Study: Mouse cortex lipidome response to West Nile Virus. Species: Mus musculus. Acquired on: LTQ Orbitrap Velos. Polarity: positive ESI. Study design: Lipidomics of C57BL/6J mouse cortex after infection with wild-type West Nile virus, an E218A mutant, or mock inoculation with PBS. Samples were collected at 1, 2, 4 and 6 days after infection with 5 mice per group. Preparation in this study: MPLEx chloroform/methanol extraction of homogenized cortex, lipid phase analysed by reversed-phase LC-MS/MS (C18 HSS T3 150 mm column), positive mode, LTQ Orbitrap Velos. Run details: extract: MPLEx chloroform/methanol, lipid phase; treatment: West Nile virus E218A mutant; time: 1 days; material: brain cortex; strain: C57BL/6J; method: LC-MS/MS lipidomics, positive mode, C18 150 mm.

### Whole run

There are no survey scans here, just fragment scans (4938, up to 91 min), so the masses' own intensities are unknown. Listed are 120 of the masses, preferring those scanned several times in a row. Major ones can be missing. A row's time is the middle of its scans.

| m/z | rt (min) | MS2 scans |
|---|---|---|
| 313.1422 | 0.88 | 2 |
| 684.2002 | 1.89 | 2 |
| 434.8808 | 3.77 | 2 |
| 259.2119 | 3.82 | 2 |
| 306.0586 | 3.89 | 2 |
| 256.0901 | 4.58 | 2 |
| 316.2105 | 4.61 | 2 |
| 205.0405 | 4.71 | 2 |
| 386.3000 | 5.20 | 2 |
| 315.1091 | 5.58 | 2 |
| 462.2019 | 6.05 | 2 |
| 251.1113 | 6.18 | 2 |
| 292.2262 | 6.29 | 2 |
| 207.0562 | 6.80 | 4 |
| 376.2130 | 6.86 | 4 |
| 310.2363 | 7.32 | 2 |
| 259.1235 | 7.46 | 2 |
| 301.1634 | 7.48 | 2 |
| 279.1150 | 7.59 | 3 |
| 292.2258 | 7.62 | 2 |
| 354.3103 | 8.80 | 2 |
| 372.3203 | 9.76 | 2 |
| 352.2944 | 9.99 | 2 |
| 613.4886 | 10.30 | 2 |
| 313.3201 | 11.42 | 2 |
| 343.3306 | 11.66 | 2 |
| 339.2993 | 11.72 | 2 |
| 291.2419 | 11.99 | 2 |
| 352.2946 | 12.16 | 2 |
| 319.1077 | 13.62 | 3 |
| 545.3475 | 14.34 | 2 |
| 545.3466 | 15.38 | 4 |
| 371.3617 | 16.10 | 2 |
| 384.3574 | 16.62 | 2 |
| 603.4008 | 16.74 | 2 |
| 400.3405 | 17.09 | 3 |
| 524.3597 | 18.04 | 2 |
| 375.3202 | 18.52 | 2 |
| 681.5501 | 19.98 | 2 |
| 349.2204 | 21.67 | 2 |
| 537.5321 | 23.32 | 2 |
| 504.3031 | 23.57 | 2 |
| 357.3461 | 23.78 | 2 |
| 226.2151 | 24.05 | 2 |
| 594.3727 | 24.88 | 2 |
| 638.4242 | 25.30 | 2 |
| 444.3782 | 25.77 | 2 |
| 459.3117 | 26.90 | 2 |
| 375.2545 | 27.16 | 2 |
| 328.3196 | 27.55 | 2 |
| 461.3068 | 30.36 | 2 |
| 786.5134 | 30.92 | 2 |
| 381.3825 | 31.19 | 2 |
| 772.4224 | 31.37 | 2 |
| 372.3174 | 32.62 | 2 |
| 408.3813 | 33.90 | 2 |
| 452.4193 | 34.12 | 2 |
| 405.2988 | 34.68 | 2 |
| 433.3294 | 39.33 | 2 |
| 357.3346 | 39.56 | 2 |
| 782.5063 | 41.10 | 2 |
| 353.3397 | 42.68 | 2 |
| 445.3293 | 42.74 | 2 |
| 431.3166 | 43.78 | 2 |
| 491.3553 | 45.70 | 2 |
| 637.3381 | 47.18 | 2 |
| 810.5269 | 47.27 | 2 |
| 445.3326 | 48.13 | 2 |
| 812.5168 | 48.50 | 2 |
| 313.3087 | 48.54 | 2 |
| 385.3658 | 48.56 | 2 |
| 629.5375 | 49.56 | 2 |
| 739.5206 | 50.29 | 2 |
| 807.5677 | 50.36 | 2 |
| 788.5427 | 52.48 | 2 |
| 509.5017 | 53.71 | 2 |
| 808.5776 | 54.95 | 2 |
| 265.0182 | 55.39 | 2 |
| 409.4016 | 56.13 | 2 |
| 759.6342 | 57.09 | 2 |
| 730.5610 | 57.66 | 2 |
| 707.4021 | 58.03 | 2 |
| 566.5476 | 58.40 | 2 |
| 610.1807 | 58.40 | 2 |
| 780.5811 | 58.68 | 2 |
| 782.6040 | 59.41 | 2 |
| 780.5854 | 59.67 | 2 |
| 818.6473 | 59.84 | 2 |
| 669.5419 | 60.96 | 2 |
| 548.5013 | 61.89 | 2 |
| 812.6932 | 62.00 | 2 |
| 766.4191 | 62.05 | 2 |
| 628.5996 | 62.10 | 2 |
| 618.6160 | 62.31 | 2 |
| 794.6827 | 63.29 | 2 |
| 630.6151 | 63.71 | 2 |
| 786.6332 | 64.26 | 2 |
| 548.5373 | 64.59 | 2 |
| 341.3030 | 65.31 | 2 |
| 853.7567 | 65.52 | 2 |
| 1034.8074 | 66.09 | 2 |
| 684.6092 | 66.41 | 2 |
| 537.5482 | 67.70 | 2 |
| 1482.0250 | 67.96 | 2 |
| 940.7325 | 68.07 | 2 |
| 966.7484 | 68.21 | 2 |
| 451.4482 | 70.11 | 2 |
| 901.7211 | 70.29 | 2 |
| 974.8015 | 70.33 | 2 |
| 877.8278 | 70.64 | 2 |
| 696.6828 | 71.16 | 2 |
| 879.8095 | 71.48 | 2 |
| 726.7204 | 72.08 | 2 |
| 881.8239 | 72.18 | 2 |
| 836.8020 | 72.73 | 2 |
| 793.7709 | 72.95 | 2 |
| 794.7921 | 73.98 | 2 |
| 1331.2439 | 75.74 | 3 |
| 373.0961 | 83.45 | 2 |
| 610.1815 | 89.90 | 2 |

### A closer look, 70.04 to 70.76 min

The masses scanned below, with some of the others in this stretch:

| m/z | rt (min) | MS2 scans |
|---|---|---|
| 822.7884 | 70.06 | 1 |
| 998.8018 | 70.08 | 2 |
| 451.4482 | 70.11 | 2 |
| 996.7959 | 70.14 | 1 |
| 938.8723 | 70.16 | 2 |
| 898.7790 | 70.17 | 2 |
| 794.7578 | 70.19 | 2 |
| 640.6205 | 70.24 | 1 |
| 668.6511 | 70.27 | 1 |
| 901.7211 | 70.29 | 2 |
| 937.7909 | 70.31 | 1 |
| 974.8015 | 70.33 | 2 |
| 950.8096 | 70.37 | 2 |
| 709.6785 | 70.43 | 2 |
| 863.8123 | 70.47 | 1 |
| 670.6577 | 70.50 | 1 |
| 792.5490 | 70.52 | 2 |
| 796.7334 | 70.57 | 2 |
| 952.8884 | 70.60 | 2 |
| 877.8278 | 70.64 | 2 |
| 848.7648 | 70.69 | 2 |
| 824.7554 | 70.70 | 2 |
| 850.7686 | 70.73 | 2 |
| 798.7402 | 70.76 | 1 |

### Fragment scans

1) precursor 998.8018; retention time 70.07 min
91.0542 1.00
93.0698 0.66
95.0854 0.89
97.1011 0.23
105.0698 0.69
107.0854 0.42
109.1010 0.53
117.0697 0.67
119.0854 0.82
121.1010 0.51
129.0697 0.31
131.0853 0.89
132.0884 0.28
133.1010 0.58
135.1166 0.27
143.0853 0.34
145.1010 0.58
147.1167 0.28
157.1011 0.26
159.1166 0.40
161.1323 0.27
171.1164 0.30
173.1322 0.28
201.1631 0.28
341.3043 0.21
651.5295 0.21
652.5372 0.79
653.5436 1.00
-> Ion formula C65H106NO6+; adduct and structure open. Class: Glycerolipids. The selected precursor is its M+2 isotope peak.

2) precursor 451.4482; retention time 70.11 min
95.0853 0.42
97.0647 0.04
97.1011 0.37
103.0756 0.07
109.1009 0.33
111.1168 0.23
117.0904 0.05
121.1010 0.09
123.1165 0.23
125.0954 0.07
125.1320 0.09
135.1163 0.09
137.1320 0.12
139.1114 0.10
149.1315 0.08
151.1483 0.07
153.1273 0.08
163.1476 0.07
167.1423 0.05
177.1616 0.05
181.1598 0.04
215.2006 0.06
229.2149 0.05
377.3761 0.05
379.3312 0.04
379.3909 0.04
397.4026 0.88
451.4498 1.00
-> Ranked ion formulas (unconfirmed): C30H59O2+, score 0.88. If C30H59O2+: assigned ions: 397.4026 C26H53O2+, 379.3909 C26H51O+, 377.3761 C26H49O+, 229.2149 C14H29O2+, 215.2006 C13H27O2+, 167.1423 C11H19O+, 163.1476 C12H19+, 153.1273 C10H17O+, 151.1483 C11H19+, 149.1315 C11H17+, 139.1114 C9H15O+, 137.1320 C10H17+, 135.1163 C10H15+, 125.1320 C9H17+, 125.0954 C8H13O+, 123.1165 C9H15+, 121.1010 C9H13+, 117.0904 C6H13O2+, 111.1168 C8H15+, 109.1009 C8H13+, 103.0756 C5H11O2+, 97.1011 C7H13+, 97.0647 C6H9O+, 95.0853 C7H11+.

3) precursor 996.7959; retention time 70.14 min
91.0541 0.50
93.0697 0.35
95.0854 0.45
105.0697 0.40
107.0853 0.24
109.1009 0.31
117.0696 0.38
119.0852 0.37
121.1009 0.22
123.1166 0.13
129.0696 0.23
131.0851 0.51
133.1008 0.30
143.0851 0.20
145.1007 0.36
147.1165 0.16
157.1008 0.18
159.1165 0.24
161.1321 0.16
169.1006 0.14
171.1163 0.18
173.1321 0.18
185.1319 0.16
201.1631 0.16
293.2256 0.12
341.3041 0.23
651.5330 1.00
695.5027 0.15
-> Level 3: TG 62:12 | C65H102O6 | [M+NH4]+. Only the total of carbons and double bonds is known.
Peak assignments: 91.0541 = C7H7+ | 93.0697 = C7H9+ | 95.0854 = C7H11+ | 105.0697 = C8H9+ | 107.0853 = C8H11+ | 109.1009 = C8H13+ | 117.0696 = C9H9+ | 119.0852 = C9H11+ | 121.1009 = C9H13+ | 123.1166 = C9H15+ | 129.0696 = C10H9+ | 131.0851 = C10H11+ | 133.1008 = C10H13+ | 143.0851 = C11H11+ | 145.1007 = C11H13+ | 147.1165 = C11H15+ | 157.1008 = C12H13+ | 159.1165 = C12H15+ | 161.1321 = C12H17+ | 169.1006 = C13H13+ | 171.1163 = C13H15+ | 173.1321 = C13H17+ | 185.1319 = C14H17+ | 201.1631 = C15H21+ | 293.2256 = C22H29+ | 341.3041 = C21H41O3+ | 651.5330 = C43H71O4+ | 695.5027 = C47H67O4+

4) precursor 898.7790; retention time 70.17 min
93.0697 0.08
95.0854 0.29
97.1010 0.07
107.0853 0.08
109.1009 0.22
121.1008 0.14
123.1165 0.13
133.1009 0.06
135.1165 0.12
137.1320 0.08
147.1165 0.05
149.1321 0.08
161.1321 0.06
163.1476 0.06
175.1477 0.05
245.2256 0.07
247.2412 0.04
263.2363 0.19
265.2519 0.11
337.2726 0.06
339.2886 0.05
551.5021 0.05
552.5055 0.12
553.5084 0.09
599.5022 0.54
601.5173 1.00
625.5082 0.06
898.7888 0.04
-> [M+NH4]+ of TG 54:5, C57H100O6 (rule-based lipid annotation).
Peak assignments: 93.0697 = C7H9+ | 95.0854 = C7H11+ | 97.1010 = C7H13+ | 107.0853 = C8H11+ | 109.1009 = C8H13+ | 121.1008 = C9H13+ | 123.1165 = C9H15+ | 133.1009 = C10H13+ | 135.1165 = C10H15+ | 137.1320 = C10H17+ | 147.1165 = C11H15+ | 149.1321 = C11H17+ | 161.1321 = C12H17+ | 163.1476 = C12H19+ | 175.1477 = C13H19+ | 245.2256 = C18H29+ | 247.2412 = C18H31+ | 263.2363 = C18H31O+ | 265.2519 = C18H33O+ | 337.2726 = C21H37O3+ | 339.2886 = C21H39O3+ | 551.5021 = C35H67O4+ | 599.5022 = C39H67O4+ | 601.5173 = C39H69O4+ | 898.7888 = C57H104NO6+ (precursor)

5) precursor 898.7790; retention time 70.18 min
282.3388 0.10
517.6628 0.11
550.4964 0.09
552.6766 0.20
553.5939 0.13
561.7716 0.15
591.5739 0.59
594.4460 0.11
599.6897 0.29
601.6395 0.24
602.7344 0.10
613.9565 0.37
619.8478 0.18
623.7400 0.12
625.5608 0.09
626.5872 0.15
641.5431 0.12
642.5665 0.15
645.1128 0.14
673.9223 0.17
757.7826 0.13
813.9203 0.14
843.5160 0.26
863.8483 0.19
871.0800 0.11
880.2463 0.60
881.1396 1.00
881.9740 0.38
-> Best ion formula, uncertain: C57H104NO6+.

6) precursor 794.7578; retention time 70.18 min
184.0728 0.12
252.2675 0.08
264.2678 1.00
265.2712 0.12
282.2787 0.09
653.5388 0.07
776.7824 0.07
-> C50H100NO5+; most likely C50H99NO5 as [M+H]+. No structure assigned.
Candidates for C50H99NO5 [M+H]+, with the chance of each: CCCCCCCCCCCCCC=CC(O)C(CO)NC(=O)CCCCCCCCCCCCCCCOCCCCCCCCCCCCCCCCO: 17% | CCCCCCCCCCCCCC=CC(O)C(CO)NC(=O)CCCCCCCCCCCCCCCCCCCCCCCCCCCCCOCCO (in silico): 4% | none of these: 79%
Peak assignments: 252.2675 = C17H34N+ | 264.2678 = C18H34N+ | 282.2787 = C18H36NO+

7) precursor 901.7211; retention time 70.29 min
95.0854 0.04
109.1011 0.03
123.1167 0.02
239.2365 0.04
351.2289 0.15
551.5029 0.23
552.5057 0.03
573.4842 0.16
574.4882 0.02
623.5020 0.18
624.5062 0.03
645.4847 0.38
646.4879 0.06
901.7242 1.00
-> Best ion formula, uncertain: C57H98NaO6+.
Peak assignments: 95.0854 = C7H11+ | 109.1011 = C8H13+ | 123.1167 = C9H15+ | 239.2365 = C16H31O+ | 351.2289 = C22H32NaO2+ | 551.5029 = C35H67O4+ | 645.4847 = C41H66NaO4+ | 901.7242 = C57H98NaO6+ (precursor)

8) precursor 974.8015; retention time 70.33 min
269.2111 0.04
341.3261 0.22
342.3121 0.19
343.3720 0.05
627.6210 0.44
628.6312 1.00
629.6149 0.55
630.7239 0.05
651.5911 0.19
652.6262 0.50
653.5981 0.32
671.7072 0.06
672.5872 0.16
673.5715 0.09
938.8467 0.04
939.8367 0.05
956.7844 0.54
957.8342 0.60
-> Best ion formula, uncertain: C63H106NO6+. The selected precursor is its M+2 isotope peak.

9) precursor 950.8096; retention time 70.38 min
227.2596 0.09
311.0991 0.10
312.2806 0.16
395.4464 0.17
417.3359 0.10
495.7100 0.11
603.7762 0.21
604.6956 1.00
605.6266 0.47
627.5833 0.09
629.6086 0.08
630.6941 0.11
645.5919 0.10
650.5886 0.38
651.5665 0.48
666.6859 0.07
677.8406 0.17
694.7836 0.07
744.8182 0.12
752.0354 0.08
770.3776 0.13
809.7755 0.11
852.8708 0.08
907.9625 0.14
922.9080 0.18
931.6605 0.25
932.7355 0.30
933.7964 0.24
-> Best ion formula, uncertain: C61H108NO6+.

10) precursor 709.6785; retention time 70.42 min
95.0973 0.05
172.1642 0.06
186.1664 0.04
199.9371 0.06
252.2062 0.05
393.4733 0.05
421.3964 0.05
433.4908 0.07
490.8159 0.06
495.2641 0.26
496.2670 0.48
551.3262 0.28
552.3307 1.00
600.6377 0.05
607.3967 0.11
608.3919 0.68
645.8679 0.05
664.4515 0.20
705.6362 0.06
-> Best ion formula, uncertain: C44H89N2O4+. This ion alone may not settle the call. Much of the strong signal is not assigned to this ion.

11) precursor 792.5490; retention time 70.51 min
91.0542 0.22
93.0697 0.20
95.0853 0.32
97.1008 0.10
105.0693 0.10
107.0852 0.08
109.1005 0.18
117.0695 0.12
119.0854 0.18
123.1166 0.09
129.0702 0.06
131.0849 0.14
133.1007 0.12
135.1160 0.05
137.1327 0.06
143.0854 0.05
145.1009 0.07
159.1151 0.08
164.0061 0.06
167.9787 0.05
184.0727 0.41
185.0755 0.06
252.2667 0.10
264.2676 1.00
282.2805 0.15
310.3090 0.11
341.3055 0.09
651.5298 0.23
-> Ion formula C45H79NO8P+; adduct and structure open. Class: Glycerophospholipids.
Peak assignments: 91.0542 = C7H7+ | 93.0697 = C7H9+ | 95.0853 = C7H11+ | 97.1008 = C7H13+ | 105.0693 = C8H9+ | 107.0852 = C8H11+ | 109.1005 = C8H13+ | 117.0695 = C9H9+ | 119.0854 = C9H11+ | 123.1166 = C9H15+ | 129.0702 = C10H9+ | 131.0849 = C10H11+ | 133.1007 = C10H13+ | 135.1160 = C10H15+ | 137.1327 = C10H17+ | 143.0854 = C11H11+ | 145.1009 = C11H13+ | 184.0727 = C5H15NO4P+ | 252.2667 = C17H34N+ | 264.2676 = C18H34N+ | 310.3090 = C20H40NO+ | 341.3055 = C21H41O3+

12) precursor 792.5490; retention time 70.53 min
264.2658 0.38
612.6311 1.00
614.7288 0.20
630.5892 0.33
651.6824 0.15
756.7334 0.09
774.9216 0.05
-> Ion formula C45H79NO8P+; adduct and structure open. A better scan would help confirm this. Much of the strong signal is not assigned to this ion.

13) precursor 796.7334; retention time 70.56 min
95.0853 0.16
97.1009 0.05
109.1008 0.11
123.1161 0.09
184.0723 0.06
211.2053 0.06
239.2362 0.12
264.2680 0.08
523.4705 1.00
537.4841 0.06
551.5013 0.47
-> triacylglycerol; TG 46:0; C49H94O6; [M+NH4]+.
Peak assignments: 95.0853 = C7H11+ | 97.1009 = C7H13+ | 109.1008 = C8H13+ | 123.1161 = C9H15+ | 211.2053 = C14H27O+ | 239.2362 = C16H31O+ | 264.2680 = C18H34N+ | 523.4705 = C33H63O4+ | 537.4841 = C34H65O4+ | 551.5013 = C35H67O4+

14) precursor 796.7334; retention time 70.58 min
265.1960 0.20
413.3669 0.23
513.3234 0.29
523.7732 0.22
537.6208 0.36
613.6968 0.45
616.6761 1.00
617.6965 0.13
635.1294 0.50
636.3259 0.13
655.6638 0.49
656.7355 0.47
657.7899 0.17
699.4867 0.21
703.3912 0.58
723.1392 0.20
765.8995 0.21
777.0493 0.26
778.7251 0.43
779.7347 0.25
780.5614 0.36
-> Best ion formula, uncertain: C49H98NO6+.

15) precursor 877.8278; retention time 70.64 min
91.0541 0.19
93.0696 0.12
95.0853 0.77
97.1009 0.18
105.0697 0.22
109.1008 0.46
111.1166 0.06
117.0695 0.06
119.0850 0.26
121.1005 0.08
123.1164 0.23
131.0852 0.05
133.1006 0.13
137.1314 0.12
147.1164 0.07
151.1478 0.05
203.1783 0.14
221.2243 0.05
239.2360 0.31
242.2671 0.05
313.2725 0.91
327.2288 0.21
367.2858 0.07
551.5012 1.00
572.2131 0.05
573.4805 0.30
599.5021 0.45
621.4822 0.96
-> Best ion formula, uncertain: C55H109N2O5+. This ion alone may not settle the call.
Peak assignments: 91.0541 = C7H7+ | 93.0696 = C7H9+ | 95.0853 = C7H11+ | 97.1009 = C7H13+ | 105.0697 = C8H9+ | 109.1008 = C8H13+ | 111.1166 = C8H15+ | 117.0695 = C9H9+ | 119.0850 = C9H11+ | 121.1005 = C9H13+ | 123.1164 = C9H15+ | 131.0852 = C10H11+ | 133.1006 = C10H13+ | 137.1314 = C10H17+ | 147.1164 = C11H15+ | 151.1478 = C11H19+ | 203.1783 = C15H23+ | 239.2360 = C16H31O+ | 313.2725 = C19H37O3+ | 551.5012 = C35H67O4+

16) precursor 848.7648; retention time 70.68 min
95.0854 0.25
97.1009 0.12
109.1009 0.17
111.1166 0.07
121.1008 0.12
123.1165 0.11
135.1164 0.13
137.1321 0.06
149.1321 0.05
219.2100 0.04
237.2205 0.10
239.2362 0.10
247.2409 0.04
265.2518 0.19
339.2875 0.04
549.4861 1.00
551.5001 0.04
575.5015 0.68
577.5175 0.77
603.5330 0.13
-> triacylglycerol; TG 50:2; C53H98O6; [M+NH4]+. Sum composition; the individual chains are not resolved.
Peak assignments: 95.0854 = C7H11+ | 97.1009 = C7H13+ | 109.1009 = C8H13+ | 111.1166 = C8H15+ | 121.1008 = C9H13+ | 123.1165 = C9H15+ | 135.1164 = C10H15+ | 137.1321 = C10H17+ | 149.1321 = C11H17+ | 219.2100 = C16H27+ | 237.2205 = C16H29O+ | 239.2362 = C16H31O+ | 247.2409 = C18H31+ | 265.2518 = C18H33O+ | 339.2875 = C21H39O3+ | 549.4861 = C35H65O4+ | 551.5001 = C35H67O4+ | 575.5015 = C37H67O4+ | 577.5175 = C37H69O4+ | 603.5330 = C39H71O4+

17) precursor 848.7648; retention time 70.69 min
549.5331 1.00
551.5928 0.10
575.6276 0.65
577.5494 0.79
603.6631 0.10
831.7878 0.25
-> Best ion formula, uncertain: C53H102NO6+. Much of the strong signal is not assigned to this ion.

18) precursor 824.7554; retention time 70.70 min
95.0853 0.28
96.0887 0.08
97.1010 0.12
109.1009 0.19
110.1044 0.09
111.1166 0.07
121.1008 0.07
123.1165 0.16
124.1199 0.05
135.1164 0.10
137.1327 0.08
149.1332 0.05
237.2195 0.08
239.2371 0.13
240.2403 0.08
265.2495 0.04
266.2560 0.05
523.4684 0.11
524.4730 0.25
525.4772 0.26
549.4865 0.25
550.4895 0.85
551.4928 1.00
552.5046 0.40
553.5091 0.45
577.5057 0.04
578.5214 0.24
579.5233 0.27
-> Small ions: 137.1327 C10H17+, 135.1164 C10H15+, 123.1165 C9H15+, 121.1008 C9H13+, 111.1166 C8H15+, 109.1009 C8H13+, 97.1010 C7H13+, 95.0853 C7H11+.

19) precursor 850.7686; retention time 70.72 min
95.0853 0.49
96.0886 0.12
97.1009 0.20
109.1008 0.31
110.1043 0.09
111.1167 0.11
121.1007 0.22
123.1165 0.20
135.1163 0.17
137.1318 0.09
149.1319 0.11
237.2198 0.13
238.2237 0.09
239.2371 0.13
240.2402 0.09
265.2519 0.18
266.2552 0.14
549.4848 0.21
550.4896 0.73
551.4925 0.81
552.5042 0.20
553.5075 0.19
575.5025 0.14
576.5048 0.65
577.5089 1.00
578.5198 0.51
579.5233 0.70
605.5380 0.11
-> Best ion formula, uncertain: C53H102NO6+. The selected precursor is its M+2 isotope peak.

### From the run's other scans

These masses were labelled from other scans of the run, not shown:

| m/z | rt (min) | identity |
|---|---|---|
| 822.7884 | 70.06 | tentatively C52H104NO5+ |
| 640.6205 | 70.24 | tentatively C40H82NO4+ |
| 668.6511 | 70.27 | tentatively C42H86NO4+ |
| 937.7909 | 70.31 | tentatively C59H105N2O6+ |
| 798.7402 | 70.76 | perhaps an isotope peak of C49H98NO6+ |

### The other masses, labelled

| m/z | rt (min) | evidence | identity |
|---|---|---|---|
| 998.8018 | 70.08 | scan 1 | perhaps an isotope peak of C65H106NO6+ |
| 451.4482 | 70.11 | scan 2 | unassigned |
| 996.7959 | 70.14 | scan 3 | TG 62:12, C65H102O6 [M+NH4]+ |
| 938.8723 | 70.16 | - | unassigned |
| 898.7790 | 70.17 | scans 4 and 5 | TG 54:5, C57H100O6 [M+NH4]+ |
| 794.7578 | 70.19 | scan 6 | probably C50H99NO5 [M+H]+ |
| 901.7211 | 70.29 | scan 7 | tentatively C57H98NaO6+ |
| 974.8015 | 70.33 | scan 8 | perhaps an isotope peak of C63H106NO6+ |
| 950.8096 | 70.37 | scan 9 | tentatively C61H108NO6+ |
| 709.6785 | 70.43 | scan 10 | tentatively C44H89N2O4+ (the spectrum may be mixed) |
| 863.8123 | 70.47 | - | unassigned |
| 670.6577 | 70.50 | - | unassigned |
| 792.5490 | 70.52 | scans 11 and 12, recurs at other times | C45H79NO8P+ (perhaps background, or a peak's tail) |
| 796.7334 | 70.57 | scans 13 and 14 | TG 46:0, C49H94O6 [M+NH4]+ |
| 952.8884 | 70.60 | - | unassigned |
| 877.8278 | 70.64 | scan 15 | tentatively C55H109N2O5+ |
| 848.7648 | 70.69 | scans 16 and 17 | TG 50:2, C53H98O6 [M+NH4]+ |
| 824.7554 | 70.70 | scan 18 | unassigned |
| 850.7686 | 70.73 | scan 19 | perhaps an isotope peak of C53H102NO6+ |